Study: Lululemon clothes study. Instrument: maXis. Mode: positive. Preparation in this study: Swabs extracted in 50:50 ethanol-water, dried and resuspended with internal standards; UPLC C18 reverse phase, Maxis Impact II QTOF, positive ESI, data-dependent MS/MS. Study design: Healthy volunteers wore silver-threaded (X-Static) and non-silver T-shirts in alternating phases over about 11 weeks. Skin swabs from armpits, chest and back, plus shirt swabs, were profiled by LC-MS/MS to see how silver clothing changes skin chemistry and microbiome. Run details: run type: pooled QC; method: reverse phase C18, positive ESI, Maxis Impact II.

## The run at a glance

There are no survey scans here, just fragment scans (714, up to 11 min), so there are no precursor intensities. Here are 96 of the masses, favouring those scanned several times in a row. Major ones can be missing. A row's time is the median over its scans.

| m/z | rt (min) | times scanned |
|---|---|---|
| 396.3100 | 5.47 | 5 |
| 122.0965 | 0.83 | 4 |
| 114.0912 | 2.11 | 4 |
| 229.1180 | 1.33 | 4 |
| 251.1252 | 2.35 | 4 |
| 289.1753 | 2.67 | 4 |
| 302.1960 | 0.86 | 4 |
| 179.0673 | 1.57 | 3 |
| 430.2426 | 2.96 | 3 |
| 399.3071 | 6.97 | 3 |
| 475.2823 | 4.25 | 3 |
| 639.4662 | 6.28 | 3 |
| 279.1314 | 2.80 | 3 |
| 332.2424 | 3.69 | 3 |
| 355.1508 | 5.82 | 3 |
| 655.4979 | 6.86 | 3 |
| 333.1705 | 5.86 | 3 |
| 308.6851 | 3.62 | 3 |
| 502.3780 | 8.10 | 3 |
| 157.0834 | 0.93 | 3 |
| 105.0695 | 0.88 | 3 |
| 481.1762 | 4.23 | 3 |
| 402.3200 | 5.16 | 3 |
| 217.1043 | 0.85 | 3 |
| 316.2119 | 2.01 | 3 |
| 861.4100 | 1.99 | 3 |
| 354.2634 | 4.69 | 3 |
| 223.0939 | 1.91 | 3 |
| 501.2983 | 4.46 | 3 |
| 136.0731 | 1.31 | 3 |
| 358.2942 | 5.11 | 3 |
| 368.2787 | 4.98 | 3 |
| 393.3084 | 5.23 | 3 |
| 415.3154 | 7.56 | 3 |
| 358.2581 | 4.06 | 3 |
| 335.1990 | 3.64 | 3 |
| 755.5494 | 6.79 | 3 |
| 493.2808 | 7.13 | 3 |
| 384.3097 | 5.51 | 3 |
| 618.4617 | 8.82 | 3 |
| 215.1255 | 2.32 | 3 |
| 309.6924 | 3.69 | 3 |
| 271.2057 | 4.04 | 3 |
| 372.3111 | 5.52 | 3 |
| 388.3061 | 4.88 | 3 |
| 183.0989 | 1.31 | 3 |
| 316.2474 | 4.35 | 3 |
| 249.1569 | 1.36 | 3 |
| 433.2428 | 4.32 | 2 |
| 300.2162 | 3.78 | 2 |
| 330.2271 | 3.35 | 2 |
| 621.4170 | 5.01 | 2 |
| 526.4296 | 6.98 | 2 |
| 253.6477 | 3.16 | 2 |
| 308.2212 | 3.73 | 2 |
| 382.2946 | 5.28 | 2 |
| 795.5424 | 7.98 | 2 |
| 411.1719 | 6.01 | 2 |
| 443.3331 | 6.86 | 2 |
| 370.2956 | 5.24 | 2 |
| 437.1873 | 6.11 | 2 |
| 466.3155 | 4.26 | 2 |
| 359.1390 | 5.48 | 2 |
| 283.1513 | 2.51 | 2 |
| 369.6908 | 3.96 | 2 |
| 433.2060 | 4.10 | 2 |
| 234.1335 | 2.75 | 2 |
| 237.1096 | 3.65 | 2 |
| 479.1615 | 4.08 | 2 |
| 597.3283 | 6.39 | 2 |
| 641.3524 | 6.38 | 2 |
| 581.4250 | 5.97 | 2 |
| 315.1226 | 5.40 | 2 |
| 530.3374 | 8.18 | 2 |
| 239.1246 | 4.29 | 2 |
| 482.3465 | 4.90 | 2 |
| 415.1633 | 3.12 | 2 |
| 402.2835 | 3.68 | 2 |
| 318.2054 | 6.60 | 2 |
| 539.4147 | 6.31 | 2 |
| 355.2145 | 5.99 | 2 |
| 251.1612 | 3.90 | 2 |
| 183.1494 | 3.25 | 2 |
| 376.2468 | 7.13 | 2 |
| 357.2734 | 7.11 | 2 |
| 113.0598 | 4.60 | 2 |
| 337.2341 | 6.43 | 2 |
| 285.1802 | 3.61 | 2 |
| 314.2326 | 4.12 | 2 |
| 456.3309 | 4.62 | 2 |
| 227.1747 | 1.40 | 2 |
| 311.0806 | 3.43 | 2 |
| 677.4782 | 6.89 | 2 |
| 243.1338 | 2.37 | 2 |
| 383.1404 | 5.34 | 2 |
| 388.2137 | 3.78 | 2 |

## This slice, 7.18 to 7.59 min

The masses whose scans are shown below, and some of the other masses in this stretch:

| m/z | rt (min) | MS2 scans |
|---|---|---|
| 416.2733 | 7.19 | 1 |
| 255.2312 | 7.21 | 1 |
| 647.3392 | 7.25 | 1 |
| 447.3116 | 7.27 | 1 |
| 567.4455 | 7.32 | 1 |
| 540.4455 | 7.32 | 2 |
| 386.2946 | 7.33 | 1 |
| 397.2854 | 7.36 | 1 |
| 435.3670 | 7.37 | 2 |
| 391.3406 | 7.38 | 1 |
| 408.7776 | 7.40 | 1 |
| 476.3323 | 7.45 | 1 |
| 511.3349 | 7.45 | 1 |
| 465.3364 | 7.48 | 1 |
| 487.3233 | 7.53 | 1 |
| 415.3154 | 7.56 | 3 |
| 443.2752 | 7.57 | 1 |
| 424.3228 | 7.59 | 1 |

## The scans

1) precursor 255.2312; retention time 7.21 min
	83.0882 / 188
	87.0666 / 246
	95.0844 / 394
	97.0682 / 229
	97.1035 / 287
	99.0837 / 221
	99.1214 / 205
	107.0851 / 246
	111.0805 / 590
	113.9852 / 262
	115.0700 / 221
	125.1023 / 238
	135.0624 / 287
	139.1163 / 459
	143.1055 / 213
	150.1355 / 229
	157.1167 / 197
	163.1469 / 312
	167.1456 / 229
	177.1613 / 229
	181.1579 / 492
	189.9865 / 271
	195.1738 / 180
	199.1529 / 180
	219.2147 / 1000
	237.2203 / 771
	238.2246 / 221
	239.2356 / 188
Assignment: Composition C16H31O2+; not identified further. Some main peaks are unassigned, so the spectrum may be mixed.

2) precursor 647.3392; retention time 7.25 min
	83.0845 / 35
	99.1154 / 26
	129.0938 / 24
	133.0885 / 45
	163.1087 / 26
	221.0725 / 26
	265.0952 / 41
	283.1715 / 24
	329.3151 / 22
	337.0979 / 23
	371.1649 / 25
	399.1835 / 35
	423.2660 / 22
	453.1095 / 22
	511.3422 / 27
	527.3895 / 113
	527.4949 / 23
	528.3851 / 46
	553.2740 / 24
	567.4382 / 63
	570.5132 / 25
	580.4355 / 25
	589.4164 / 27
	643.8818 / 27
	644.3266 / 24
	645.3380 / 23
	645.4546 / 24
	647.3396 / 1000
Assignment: Low-mass fragments fit 99.1154 C7H15+, 83.0845 C6H11+. No formula scored well. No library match.

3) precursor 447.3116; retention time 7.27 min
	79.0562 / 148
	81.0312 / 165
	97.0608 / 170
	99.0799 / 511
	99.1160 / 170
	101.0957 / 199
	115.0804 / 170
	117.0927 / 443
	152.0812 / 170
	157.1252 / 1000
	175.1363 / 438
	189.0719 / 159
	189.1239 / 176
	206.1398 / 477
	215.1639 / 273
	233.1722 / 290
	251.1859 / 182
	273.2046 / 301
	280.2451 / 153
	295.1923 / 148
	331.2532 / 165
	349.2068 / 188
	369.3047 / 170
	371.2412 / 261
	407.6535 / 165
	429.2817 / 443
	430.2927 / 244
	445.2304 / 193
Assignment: Low-mass fragments fit 117.0927 C6H13O2+, 99.1160 C7H15+. No formula scored well. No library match.

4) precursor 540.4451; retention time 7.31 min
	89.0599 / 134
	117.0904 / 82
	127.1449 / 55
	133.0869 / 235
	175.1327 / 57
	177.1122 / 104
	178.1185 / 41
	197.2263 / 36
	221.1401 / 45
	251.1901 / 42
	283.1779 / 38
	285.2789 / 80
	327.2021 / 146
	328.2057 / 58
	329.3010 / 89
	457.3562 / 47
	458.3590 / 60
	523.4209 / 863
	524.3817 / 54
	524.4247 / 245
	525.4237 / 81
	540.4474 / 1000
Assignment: Tentatively CCCCCCCCCCCCCCOCCOCCOCCOCCOCCOCCOCCO or a related isomer (C28H58O8, [M+NH4]+).
Peak assignments: m/z 540.4474 C28H62NO8+ (precursor); m/z 523.4209 C28H59O8+ loss of NH3; m/z 327.2021 C14H31O8+; m/z 285.2789 C18H37O2+; m/z 197.2263 C14H29+; m/z 175.1327 C9H19O3+; m/z 117.0904 C6H13O2+

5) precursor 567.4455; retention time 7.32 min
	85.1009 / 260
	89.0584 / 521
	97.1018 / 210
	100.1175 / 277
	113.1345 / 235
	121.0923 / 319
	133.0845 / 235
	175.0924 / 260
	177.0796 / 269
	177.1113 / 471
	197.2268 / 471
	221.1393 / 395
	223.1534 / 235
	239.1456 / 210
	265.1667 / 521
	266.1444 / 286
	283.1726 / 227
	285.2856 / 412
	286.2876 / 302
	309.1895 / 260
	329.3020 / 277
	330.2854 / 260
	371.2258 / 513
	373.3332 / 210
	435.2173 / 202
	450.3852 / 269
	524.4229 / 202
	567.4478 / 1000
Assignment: Likely formula C30H62O9 ([M+H]+, ion C30H63O9+).
Possible structures for C30H62O9 [M+H]+ (probability): CCCCCCCCCCCCCCOCCOCCOCCOCCOCCOCCOCCOCCO: 45%; CC(C)(C)OCCCCCCCCCCCCOCCOCCOCCOCCOCCOCCOCCO: 12%; not listed: 43%
Peak assignments: m/z 567.4478 C30H63O9+ (precursor); m/z 373.3332 C22H45O4+; m/z 371.2258 C16H35O9+; m/z 329.3020 C20H41O3+; m/z 309.1895 C14H29O7+; m/z 265.1667 C12H25O6+; m/z 239.1456 C17H19O+; m/z 223.1534 C10H23O5+; m/z 221.1393 C10H21O5+; m/z 197.2268 C14H29+; m/z 177.1113 C8H17O4+; m/z 133.0845 C6H13O3+; m/z 97.1018 C7H13+; m/z 89.0584 C4H9O2+; m/z 85.1009 C6H13+

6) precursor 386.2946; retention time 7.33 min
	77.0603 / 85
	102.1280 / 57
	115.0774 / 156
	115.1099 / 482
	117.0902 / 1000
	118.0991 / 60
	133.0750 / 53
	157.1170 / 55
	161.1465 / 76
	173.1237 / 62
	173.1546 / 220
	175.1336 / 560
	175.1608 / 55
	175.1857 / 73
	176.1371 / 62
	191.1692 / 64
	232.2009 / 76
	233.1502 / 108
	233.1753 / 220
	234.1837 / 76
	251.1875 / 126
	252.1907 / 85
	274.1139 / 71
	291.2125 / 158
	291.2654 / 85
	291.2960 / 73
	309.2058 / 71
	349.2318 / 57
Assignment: Low-mass fragments fit 118.0991 C4H12N3O+, 102.1280 C6H16N+, 77.0603 C3H9O2+. No formula scored well. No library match.

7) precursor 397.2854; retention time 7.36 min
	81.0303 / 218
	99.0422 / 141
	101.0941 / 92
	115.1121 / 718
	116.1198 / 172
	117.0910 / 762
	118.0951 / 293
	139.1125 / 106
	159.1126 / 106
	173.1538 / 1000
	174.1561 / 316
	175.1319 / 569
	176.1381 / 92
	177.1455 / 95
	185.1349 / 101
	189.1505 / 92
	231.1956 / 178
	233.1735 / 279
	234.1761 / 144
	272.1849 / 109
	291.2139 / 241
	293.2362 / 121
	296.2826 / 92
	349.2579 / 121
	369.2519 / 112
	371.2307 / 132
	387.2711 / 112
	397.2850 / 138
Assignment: Mass differences fit C2H4 to 369.2519. Low-mass fragments fit 116.1198 C5H14N3+. No formula scored well. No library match.

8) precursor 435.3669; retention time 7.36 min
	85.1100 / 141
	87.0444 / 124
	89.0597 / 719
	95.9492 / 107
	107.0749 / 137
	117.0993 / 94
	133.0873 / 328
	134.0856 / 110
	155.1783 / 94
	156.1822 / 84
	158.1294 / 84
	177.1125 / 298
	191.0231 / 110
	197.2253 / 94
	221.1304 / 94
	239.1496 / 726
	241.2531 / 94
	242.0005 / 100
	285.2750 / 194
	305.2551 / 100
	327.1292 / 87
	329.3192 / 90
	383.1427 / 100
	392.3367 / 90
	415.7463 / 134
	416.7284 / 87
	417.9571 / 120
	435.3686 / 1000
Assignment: Likely formula C24H50O6 ([M+H]+, ion C24H51O6+).
Possible structures for C24H50O6 [M+H]+ (probability): CCCCCCCCCCCCCCOCCOCCOCCOCCOCCO: 37%; CCCCCCCOCCOCCOCCOCCOCCOCCCCCCC: 17%; CCCCCCCCOCCOCCOCCOCCOCCOCCCCCC: 7%; CCCCCCCCCCOCCOCCOCCOCCOCCOCCCC: 6%; not listed: 33%
Peak assignments: m/z 435.3686 C24H51O6+ (precursor); m/z 241.2531 C16H33O+; m/z 239.1496 C10H23O6+; m/z 197.2253 C14H29+; m/z 155.1783 C11H23+; m/z 87.0444 C4H7O2+

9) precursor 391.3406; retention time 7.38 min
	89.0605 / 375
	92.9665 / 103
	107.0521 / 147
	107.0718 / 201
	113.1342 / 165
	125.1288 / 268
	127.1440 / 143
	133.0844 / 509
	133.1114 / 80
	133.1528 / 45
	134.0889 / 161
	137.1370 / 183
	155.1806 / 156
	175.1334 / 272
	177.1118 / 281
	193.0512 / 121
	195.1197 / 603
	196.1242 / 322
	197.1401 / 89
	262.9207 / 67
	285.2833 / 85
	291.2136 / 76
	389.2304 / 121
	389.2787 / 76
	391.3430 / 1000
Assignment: Best ion formula, uncertain: C22H47O5+. This scan alone may not settle the call.

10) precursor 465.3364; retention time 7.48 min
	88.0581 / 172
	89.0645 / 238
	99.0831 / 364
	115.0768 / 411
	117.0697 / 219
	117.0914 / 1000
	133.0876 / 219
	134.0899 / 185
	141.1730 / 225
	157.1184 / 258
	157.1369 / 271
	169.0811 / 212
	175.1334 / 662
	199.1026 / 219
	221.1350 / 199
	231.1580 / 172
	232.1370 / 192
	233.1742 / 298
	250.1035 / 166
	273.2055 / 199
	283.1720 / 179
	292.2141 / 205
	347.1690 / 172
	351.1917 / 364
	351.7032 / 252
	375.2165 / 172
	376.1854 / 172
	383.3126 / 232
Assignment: Best ion formula, uncertain: C24H49O8+. This scan alone may not settle the call.

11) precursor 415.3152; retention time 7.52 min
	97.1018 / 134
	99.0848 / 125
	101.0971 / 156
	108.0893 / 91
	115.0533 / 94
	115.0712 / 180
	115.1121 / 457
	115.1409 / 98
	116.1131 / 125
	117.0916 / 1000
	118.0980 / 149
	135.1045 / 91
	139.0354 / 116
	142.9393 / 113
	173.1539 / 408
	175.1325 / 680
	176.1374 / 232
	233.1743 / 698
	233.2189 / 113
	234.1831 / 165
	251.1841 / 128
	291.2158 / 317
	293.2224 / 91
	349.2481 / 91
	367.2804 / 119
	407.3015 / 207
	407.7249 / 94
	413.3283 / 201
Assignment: Low-mass fragments fit 118.0980 C4H12N3O+, 97.1018 C7H13+. Candidate ion formulas, none certain: C22H43N2O5+, score 0.20. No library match.

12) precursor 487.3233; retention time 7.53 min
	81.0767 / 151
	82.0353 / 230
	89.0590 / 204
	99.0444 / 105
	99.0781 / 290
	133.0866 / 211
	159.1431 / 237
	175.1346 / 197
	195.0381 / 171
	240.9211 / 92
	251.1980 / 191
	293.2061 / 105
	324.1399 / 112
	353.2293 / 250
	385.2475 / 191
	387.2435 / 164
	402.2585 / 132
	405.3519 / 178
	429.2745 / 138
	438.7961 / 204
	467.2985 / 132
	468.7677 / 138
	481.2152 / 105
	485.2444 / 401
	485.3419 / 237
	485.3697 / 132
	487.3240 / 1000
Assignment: Best ion formula, uncertain: C24H48NaO8+. This ion alone may not settle the call.

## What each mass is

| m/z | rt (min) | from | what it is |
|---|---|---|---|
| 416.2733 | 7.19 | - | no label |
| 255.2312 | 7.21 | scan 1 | probably C16H31O2+ (the spectrum may be mixed) |
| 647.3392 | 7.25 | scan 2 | no label |
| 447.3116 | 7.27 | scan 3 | no label |
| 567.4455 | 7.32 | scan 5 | probably C30H62O9 [M+H]+ |
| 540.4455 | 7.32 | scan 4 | tentatively CCCCCCCCCCCCCCOCCOCCOCCOCCOCCOCCOCCO or an isomer, C28H58O8 [M+NH4]+, usually a lab contaminant |
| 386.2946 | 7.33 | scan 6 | no label |
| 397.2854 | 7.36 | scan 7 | no label |
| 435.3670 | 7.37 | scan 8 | probably C24H50O6 [M+H]+ |
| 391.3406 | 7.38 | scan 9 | tentatively C22H47O5+ |
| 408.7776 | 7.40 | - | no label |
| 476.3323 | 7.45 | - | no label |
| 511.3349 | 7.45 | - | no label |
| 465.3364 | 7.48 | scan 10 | tentatively C24H49O8+ |
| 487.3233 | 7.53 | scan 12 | tentatively C24H48NaO8+ |
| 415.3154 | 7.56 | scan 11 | no label |
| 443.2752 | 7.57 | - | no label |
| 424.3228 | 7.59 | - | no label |